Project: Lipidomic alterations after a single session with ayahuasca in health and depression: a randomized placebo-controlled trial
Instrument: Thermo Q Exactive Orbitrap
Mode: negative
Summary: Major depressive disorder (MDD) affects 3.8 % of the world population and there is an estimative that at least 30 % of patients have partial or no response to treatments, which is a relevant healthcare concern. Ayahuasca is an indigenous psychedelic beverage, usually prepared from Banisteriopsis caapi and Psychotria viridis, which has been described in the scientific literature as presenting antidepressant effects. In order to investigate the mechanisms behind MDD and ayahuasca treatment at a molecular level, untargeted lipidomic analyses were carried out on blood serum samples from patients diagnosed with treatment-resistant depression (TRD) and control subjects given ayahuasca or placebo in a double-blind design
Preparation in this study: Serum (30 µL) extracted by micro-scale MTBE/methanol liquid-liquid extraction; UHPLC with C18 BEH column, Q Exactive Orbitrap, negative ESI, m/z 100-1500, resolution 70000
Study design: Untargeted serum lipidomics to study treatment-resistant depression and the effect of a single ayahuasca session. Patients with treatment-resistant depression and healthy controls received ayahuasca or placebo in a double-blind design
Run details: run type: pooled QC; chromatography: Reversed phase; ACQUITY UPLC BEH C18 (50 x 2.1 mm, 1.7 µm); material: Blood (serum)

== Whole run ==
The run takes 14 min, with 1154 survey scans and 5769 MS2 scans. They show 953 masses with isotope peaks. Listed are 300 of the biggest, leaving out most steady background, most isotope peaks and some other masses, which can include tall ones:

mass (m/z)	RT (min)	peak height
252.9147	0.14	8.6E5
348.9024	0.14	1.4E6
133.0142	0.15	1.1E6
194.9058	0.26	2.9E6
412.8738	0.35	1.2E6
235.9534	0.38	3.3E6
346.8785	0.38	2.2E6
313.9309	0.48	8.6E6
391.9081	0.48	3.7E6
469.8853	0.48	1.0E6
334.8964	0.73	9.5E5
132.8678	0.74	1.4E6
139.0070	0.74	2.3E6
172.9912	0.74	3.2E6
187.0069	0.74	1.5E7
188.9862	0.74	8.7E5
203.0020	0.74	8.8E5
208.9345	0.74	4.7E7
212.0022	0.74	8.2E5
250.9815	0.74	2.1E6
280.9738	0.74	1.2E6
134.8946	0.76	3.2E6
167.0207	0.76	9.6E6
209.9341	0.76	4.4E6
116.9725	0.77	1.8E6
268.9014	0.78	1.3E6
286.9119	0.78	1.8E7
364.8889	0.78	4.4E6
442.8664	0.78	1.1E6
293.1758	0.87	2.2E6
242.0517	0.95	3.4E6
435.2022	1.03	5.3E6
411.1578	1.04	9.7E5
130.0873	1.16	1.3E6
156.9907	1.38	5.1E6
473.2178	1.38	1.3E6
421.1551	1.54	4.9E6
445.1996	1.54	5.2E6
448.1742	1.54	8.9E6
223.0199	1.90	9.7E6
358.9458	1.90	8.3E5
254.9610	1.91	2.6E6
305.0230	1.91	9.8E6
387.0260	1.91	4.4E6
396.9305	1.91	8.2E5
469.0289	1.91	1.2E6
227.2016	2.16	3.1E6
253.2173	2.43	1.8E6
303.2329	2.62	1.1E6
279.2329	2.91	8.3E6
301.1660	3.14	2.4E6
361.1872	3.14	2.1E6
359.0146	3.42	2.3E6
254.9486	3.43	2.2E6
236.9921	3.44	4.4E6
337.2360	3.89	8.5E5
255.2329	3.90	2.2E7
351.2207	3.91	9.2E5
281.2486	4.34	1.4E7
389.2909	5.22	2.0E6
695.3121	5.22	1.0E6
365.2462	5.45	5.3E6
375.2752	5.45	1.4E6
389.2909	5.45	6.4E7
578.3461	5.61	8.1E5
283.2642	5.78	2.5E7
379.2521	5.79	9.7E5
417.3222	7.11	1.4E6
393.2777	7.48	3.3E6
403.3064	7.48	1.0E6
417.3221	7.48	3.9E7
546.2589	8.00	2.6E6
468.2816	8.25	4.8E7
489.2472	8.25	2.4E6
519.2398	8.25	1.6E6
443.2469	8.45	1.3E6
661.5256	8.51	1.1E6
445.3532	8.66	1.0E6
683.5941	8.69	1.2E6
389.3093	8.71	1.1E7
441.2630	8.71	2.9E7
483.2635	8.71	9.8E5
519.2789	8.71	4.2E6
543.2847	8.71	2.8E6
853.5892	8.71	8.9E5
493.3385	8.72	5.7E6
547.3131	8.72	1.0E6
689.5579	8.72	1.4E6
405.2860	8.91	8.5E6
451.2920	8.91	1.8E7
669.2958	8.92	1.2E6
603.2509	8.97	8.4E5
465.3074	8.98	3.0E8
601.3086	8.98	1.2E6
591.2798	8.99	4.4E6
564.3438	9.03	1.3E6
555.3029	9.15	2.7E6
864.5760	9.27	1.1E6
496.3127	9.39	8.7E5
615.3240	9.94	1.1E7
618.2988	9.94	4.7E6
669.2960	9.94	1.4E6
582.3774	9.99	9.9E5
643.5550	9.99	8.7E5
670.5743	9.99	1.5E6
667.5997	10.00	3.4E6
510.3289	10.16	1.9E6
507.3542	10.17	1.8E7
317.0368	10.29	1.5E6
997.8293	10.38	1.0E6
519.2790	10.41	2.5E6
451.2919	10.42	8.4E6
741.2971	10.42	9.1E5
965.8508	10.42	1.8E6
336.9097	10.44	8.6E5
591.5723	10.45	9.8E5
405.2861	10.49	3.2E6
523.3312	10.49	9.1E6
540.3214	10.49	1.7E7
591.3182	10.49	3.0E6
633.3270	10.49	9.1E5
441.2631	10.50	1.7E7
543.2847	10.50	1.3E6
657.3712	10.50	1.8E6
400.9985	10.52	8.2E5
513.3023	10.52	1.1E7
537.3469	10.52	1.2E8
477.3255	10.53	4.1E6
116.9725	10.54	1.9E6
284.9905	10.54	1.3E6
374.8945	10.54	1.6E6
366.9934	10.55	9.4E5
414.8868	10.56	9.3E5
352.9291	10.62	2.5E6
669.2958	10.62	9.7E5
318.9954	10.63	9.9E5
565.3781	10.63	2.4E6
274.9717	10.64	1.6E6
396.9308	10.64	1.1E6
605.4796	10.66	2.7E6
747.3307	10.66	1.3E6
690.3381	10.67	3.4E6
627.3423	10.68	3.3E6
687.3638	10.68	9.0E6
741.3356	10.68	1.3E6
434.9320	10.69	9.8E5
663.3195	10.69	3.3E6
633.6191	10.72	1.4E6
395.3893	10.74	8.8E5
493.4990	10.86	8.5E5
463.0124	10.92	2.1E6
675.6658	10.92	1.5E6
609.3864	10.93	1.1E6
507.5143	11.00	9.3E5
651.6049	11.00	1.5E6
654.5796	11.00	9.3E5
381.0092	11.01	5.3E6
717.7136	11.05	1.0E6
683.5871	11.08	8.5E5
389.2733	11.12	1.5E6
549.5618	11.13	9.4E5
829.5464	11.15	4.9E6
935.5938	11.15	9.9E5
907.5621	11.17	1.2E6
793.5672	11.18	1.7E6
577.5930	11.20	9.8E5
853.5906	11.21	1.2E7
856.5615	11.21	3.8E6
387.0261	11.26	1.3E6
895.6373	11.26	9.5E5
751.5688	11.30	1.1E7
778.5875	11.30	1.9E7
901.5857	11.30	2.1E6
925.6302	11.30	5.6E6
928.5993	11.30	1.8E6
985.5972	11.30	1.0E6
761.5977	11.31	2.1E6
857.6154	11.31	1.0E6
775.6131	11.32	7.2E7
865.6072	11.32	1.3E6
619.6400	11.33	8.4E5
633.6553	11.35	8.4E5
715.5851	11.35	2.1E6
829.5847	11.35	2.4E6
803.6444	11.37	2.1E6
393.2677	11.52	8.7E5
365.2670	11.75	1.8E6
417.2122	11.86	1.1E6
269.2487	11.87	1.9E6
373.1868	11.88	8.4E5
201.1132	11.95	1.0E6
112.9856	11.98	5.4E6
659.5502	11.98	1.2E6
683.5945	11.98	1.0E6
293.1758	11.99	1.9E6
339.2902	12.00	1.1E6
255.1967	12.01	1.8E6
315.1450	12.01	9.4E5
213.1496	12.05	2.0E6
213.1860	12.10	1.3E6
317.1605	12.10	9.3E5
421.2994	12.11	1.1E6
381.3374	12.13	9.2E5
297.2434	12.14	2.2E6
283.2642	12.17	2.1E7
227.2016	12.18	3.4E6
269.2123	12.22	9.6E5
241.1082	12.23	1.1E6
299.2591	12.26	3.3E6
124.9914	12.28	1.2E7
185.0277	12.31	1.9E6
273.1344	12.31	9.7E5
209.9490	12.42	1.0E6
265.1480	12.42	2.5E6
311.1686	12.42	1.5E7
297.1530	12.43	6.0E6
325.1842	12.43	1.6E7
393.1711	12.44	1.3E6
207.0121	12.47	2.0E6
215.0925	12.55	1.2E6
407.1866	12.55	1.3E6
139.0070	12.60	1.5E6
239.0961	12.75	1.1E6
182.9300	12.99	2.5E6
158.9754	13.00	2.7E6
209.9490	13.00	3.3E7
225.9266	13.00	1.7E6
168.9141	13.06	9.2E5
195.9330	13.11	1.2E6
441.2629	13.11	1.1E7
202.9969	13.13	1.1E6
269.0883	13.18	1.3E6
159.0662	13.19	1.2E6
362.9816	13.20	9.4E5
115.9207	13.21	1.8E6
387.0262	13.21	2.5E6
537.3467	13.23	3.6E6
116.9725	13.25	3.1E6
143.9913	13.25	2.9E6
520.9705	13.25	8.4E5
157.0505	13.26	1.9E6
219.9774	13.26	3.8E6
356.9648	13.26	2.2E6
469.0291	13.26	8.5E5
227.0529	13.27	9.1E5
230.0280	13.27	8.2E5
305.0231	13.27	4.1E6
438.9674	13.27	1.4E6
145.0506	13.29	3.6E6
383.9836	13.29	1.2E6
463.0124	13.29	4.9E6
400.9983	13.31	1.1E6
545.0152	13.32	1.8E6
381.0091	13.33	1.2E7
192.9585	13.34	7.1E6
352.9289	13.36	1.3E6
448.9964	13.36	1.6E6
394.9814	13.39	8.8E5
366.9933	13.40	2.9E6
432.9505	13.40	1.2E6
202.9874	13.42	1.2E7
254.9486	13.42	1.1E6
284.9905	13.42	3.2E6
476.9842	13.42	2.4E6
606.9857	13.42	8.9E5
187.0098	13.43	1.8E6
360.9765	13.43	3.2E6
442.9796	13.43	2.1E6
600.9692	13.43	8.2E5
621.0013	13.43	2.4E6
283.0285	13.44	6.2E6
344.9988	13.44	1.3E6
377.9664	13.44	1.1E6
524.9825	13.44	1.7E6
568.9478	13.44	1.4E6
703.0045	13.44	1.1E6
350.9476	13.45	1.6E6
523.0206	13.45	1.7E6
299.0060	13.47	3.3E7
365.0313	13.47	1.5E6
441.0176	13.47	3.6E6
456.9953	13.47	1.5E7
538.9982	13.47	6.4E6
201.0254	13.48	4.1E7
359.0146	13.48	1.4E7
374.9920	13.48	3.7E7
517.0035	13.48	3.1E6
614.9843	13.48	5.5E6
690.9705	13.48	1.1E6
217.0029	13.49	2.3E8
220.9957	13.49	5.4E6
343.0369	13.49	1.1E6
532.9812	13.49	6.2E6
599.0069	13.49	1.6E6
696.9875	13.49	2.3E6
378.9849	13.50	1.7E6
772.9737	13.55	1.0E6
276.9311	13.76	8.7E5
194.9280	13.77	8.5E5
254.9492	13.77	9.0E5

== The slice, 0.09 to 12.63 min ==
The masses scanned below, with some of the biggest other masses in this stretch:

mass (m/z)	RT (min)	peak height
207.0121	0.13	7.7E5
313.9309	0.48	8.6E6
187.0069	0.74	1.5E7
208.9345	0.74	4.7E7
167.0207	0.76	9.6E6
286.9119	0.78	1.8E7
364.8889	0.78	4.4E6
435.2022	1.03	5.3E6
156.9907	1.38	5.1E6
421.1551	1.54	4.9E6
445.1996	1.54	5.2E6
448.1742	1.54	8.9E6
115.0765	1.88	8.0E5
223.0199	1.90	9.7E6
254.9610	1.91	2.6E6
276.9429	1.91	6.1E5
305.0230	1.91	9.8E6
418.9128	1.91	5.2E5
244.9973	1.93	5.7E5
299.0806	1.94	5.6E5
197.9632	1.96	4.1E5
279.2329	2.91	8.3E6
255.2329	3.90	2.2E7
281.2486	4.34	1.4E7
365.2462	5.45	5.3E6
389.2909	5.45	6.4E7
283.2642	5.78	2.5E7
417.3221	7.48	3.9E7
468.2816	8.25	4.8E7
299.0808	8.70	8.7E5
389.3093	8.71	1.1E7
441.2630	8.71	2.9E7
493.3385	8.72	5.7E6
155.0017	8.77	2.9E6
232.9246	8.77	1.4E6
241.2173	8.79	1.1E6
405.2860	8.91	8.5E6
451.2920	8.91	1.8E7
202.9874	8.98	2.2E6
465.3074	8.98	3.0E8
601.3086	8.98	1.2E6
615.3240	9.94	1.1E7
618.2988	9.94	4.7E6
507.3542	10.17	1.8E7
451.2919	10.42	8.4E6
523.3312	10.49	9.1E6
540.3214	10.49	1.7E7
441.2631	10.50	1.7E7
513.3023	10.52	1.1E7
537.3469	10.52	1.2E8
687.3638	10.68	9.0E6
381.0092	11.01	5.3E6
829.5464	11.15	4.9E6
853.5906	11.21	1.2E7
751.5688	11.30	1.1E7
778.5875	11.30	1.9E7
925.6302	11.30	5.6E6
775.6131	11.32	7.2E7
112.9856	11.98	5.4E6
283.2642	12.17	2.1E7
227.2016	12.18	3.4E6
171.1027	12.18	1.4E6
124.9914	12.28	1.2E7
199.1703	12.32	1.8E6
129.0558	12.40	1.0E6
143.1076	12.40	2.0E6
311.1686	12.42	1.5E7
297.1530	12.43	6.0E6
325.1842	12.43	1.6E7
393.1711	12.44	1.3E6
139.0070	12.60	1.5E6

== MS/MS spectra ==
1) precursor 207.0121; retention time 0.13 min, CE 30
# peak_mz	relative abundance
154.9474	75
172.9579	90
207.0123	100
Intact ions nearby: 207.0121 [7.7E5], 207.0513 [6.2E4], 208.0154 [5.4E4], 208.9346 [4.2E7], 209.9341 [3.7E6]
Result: Ion C10H7O3S-, likely [M-H]- of C10H8O3S; structure open. Much of the strong signal is not assigned to this ion.

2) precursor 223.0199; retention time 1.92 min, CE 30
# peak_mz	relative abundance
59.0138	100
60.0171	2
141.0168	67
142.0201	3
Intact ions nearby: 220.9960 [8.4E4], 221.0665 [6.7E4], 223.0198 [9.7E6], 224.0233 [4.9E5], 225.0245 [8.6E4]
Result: Reads as salt cluster ion (C6H9O6Na2-).

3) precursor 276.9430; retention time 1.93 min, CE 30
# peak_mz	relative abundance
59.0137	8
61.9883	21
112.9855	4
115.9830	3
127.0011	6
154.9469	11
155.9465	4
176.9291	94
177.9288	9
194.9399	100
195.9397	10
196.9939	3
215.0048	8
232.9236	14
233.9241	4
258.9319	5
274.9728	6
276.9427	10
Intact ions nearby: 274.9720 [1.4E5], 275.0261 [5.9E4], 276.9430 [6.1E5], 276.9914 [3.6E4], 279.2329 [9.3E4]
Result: Reads as inorganic or metal-containing ion.

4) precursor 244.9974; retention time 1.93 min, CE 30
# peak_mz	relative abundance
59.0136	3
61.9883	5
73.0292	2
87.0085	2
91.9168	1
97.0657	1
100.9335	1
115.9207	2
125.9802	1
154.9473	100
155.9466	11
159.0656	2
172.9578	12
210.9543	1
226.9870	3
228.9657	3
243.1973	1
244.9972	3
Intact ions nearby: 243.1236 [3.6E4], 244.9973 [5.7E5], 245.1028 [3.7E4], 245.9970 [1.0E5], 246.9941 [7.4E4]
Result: Reads as inorganic or metal-containing ion.

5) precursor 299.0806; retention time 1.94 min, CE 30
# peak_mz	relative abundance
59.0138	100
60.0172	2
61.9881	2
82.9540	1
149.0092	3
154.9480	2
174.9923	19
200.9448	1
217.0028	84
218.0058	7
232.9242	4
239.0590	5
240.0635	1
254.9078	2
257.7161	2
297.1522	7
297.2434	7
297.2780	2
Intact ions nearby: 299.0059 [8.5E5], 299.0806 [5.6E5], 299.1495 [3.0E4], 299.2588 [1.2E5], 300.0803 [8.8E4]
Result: Ranked ion formulas (unconfirmed): C10H19O8S- 0.75. Under C10H19O8S-: peaks explained: 239.0590 C8H15O6S-, 217.0028 C4H9O8S-, 174.9923 C2H7O7S-, 59.0138 C2H3O2-. The spectrum may be mixed.

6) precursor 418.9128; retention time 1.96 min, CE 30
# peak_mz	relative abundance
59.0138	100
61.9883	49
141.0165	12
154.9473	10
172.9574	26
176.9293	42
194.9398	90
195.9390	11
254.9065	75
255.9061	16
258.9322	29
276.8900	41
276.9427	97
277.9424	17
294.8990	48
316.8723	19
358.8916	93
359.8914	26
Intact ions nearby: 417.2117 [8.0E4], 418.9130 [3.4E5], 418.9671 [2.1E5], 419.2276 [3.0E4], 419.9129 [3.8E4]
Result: Reads as inorganic or metal-containing ion.

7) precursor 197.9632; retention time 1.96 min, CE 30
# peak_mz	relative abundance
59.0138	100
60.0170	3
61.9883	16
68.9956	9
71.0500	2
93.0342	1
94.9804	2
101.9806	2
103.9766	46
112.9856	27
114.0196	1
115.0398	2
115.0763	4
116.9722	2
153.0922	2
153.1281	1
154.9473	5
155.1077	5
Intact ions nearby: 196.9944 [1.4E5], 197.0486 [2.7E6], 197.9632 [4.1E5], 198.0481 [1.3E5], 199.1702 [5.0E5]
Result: Unassigned.

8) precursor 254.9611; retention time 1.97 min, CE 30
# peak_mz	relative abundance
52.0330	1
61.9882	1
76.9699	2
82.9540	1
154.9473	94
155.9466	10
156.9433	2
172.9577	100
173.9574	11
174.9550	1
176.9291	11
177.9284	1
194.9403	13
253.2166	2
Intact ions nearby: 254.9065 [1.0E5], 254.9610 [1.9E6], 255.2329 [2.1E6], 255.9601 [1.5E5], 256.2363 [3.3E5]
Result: Reads as inorganic or metal-containing ion. The spectrum may be mixed.

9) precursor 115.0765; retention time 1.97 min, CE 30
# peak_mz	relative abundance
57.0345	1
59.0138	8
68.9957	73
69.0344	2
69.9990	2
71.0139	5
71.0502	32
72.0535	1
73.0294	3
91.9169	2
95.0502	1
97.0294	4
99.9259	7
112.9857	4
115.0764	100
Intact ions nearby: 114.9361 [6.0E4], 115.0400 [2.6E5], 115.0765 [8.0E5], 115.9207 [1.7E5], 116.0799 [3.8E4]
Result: Ion C6H11O2-, likely [M-H]- of C6H12O2; structure open.

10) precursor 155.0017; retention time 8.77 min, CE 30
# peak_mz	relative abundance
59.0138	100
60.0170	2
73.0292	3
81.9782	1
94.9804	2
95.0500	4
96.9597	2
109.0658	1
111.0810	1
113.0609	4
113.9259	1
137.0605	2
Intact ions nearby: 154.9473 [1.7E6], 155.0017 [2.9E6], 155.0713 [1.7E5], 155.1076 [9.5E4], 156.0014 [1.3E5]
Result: Small ions: 59.0138 C2H3O2-. Ranked ion formulas (unconfirmed): C3H7O5S- 0.64. If right, neutral C3H8O5S, [M-H]-.

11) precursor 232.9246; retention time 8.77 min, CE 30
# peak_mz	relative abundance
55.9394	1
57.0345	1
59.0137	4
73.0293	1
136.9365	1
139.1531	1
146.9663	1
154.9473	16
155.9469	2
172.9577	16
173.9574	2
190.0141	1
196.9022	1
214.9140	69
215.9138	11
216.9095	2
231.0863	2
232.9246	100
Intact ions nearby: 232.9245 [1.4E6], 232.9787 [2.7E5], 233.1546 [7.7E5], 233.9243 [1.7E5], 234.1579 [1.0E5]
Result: Reads as inorganic or metal-containing ion.

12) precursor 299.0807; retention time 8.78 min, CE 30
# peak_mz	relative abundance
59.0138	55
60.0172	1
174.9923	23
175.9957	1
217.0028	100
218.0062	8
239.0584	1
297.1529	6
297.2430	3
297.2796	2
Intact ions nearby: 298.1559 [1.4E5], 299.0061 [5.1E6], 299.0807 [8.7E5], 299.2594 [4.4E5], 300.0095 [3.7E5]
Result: Ranked ion formulas (unconfirmed): C10H19O8S- 0.82. Under C10H19O8S-: fragment formulas: 217.0028 C4H9O8S-, 174.9923 C2H7O7S-, 59.0138 C2H3O2-. The spectrum may be mixed.

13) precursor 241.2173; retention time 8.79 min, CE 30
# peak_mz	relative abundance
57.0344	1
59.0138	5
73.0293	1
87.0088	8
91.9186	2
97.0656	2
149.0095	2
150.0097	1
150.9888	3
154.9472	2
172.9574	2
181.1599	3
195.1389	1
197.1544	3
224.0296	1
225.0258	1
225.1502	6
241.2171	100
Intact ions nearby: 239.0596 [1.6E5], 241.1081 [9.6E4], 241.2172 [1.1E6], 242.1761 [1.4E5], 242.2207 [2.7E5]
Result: Best ion formula, uncertain: C15H29O2-.

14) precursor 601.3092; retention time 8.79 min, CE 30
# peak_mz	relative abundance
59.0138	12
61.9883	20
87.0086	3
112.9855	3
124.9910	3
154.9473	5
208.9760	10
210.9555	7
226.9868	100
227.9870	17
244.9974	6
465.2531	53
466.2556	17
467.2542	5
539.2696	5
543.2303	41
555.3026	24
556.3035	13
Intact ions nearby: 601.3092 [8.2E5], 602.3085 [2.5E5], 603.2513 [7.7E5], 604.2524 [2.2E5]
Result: Losses from the precursor: CH2O2 to 555.3026. Small ions: 59.0138 C2H3O2-.

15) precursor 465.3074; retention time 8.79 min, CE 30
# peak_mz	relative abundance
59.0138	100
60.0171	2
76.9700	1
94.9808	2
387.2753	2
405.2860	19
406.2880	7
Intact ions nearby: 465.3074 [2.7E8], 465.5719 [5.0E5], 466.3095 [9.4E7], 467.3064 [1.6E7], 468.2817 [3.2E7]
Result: Losses from the precursor: C2H4O2 to 405.2860. Ranked ion formulas (unconfirmed): C23H45O9- 0.82. Under C23H45O9-: fragment formulas: 405.2860 C21H41O7-, 59.0138 C2H3O2-.

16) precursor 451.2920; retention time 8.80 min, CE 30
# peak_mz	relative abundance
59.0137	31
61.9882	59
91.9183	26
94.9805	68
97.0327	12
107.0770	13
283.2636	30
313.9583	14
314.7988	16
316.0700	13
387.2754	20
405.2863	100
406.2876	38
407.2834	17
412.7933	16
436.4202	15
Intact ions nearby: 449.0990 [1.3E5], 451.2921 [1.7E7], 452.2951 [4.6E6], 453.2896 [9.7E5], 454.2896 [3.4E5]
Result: Losses from the precursor: CH2O2 to 405.2863, CH2O2 + H2O to 387.2754. Small ions: 59.0137 C2H3O2-.

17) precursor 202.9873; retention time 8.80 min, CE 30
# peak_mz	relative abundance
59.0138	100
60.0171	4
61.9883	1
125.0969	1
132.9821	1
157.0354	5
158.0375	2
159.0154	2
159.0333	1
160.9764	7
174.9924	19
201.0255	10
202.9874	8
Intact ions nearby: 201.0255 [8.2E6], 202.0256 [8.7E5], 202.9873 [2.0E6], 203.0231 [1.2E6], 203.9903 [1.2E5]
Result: Losses from the precursor: CO to 174.9924. Small ions: 59.0138 C2H3O2-.

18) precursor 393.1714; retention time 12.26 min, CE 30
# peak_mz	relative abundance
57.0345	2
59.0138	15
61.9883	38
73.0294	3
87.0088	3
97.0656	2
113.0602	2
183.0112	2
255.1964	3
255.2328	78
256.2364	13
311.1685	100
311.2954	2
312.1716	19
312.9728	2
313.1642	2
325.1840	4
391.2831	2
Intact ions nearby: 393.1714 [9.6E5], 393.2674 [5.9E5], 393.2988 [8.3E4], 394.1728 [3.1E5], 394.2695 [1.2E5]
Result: Composition C19H30NaO5S-; not identified further. Another ion of the same compound would help confirm this.
Assigned peaks: 311.1685 C17H27O3S-; 59.0138 C2H3O2-

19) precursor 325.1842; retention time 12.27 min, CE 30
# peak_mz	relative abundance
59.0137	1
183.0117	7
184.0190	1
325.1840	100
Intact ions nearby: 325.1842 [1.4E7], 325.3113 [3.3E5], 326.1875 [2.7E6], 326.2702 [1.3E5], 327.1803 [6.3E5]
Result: Ion C18H29O3S-, likely [M-H]- of C18H30O3S; structure open.
Possible structures for C18H30O3S [M-H]- (probability): 0.17 4-dodecan-3-ylbenzenesulfonic acid, CCCCCCCCCC(CC)c1ccc(S(=O)(=O)O)cc1; 0.11 4-dodecan-2-ylbenzenesulfonic acid, CCCCCCCCCCC(C)c1ccc(S(=O)(=O)O)cc1; 0.11 Dodecylbenzenesulfonic acid, CCCCCCCCCCCCc1ccc(S(=O)(=O)O)cc1; 0.04 4-dodecan-4-ylbenzenesulfonic acid, CCCCCCCCC(CCC)c1ccc(S(=O)(=O)O)cc1; 0.03 4-dodecan-5-ylbenzenesulfonic acid, CCCCCCCC(CCCC)c1ccc(S(=O)(=O)O)cc1; 0.54 something else
Assigned peaks: 325.1840 C18H29O3S- precursor; 184.0190 C8H8O3S-•; 183.0117 C8H7O3S-; 59.0137 C2H3O2-

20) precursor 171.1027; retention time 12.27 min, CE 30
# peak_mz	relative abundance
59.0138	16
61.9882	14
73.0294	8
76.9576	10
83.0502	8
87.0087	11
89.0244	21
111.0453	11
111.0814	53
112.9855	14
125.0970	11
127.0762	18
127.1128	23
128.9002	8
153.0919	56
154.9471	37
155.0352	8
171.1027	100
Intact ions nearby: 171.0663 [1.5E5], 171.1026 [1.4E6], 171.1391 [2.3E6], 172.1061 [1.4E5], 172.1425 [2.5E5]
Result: Composition C9H15O3-; not identified further.
Assigned peaks: 171.1027 C9H15O3- precursor; 153.0919 C9H13O2-; 127.1128 C8H15O-; 127.0762 C7H11O2-; 125.0970 C8H13O-; 111.0814 C7H11O-; 111.0453 C6H7O2-; 89.0244 C3H5O3-; 87.0087 C3H3O3-; 83.0502 C5H7O-; 73.0294 C3H5O2-; 59.0138 C2H3O2-

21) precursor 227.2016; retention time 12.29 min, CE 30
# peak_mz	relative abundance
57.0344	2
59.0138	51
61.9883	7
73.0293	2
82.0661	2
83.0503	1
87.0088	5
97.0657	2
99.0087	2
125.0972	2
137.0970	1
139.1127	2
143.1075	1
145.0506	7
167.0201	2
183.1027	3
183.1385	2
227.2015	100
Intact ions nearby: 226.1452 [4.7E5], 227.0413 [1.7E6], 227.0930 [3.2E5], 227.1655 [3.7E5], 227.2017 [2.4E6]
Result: Composition C14H27O2-; not identified further.
Assigned peaks: 227.2015 C14H27O2- precursor; 73.0293 C3H5O2-; 59.0138 C2H3O2-; 57.0344 C3H5O-

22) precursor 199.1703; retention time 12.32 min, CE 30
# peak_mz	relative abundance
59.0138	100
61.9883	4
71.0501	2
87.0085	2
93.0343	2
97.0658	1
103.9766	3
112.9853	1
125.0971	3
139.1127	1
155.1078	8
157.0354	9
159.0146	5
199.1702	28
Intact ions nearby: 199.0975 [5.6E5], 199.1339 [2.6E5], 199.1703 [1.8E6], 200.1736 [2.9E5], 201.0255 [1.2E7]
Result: Ion C12H23O2-, likely [M-H]- of C12H24O2; structure open.
Possible structures for C12H24O2 [M-H]- (probability): 0.30 Decyl acetate, CCCCCCCCCCOC(C)=O; 0.05 Methyl undecanoate, CCCCCCCCCCC(=O)OC; 0.04 Ethyl decanoate, CCCCCCCCCC(=O)OCC; 0.03 Octyl isobutyrate, CCCCCCCCOC(=O)C(C)C; 0.58 something else
Assigned peaks: 199.1702 C12H23O2- precursor; 155.1078 C9H15O2-; 59.0138 C2H3O2-

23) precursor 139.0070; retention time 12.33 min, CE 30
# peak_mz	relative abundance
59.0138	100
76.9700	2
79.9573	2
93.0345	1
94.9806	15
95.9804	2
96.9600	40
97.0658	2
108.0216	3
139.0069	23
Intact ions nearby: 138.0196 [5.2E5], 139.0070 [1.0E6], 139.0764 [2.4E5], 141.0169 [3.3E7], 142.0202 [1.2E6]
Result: Ion C3H7O4S-, likely [M-H]- of C3H8O4S; structure open.
Assigned peaks: 139.0069 C3H7O4S- precursor; 96.9600 HO4S-; 94.9806 CH3O3S-; 59.0138 C2H3O2-

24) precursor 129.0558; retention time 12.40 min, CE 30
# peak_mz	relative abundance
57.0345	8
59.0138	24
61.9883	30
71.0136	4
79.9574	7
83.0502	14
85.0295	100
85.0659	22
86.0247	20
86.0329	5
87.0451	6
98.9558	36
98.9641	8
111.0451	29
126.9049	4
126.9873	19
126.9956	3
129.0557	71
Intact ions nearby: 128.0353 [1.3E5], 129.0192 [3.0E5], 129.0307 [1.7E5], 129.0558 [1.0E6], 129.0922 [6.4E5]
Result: Composition C6H9O3-; not identified further.
Assigned peaks: 129.0557 C6H9O3- precursor; 111.0451 C6H7O2-; 87.0451 C4H7O2-; 85.0659 C5H9O-; 85.0295 C4H5O2-; 83.0502 C5H7O-; 59.0138 C2H3O2-; 57.0345 C3H5O-

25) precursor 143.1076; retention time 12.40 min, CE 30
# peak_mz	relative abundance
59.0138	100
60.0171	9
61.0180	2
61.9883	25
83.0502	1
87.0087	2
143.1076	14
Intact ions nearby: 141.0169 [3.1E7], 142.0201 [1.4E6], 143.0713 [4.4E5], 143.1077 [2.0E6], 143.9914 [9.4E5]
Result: Composition C8H15O2-; not identified further.
Assigned peaks: 143.1076 C8H15O2- precursor; 59.0138 C2H3O2-

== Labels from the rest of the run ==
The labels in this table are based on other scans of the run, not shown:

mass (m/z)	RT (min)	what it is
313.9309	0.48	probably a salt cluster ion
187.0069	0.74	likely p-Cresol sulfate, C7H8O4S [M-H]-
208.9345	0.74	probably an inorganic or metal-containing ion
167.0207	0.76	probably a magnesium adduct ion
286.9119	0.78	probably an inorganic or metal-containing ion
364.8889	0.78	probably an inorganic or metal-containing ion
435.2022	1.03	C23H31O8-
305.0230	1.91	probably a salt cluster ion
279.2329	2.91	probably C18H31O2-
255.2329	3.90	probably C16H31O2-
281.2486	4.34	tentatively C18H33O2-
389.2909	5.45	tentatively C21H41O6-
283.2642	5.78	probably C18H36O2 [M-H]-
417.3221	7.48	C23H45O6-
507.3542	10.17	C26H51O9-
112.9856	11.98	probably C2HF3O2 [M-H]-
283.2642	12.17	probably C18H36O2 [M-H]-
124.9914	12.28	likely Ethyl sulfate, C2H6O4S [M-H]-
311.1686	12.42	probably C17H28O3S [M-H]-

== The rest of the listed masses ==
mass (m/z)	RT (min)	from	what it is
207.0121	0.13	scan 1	probably C10H8O3S [M-H]- (the spectrum may be mixed)
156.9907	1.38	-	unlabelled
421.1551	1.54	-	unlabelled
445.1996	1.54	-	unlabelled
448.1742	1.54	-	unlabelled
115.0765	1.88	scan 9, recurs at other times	probably C6H12O2 [M-H]- (perhaps background, or a peak's tail)
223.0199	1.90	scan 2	probably a salt cluster ion
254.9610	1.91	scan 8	probably an inorganic or metal-containing ion
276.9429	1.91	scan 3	probably an inorganic or metal-containing ion
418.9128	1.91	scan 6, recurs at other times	probably an inorganic or metal-containing ion (perhaps background, or a peak's tail)
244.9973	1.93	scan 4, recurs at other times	probably an inorganic or metal-containing ion (perhaps background, or a peak's tail)
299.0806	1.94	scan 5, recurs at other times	unlabelled (perhaps background, or a peak's tail)
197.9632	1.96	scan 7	unlabelled
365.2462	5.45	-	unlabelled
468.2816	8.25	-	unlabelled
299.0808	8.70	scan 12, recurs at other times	unlabelled (perhaps background, or a peak's tail)
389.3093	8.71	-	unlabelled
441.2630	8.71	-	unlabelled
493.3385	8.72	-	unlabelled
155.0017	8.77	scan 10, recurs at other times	unlabelled (perhaps background, or a peak's tail)
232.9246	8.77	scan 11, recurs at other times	probably an inorganic or metal-containing ion (perhaps background, or a peak's tail)
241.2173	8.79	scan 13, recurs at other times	tentatively C15H29O2- (perhaps background, or a peak's tail)
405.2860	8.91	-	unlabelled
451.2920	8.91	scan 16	unlabelled
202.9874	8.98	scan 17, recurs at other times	unlabelled (perhaps background, or a peak's tail)
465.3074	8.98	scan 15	unlabelled
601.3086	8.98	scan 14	unlabelled
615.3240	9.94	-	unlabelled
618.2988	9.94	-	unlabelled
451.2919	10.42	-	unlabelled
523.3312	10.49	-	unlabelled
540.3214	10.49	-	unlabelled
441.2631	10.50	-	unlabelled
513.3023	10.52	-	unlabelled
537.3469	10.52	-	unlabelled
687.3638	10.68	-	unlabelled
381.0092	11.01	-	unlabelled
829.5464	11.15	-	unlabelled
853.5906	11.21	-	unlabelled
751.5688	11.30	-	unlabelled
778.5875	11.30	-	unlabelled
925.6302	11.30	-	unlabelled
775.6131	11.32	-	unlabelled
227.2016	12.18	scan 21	C14H27O2-
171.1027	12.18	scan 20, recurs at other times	C9H15O3- (perhaps background, or a peak's tail)
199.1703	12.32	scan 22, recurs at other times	probably C12H24O2 [M-H]- (perhaps background, or a peak's tail)
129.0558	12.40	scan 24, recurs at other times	C6H9O3- (perhaps background, or a peak's tail)
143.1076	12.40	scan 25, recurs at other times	C8H15O2- (perhaps background, or a peak's tail)
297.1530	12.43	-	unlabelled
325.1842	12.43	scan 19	probably C18H30O3S [M-H]-
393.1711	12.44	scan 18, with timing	probably [M-H+HCOONa]- of the molecule that gives 325.1842 (C18H30O3S)
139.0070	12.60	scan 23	probably C3H8O4S [M-H]-

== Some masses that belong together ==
- At 12.43 min, 2 masses probably come from one molecule, C18H30O3S: 325.1842 [M-H]- and 393.1711 [M-H+HCOONa]-.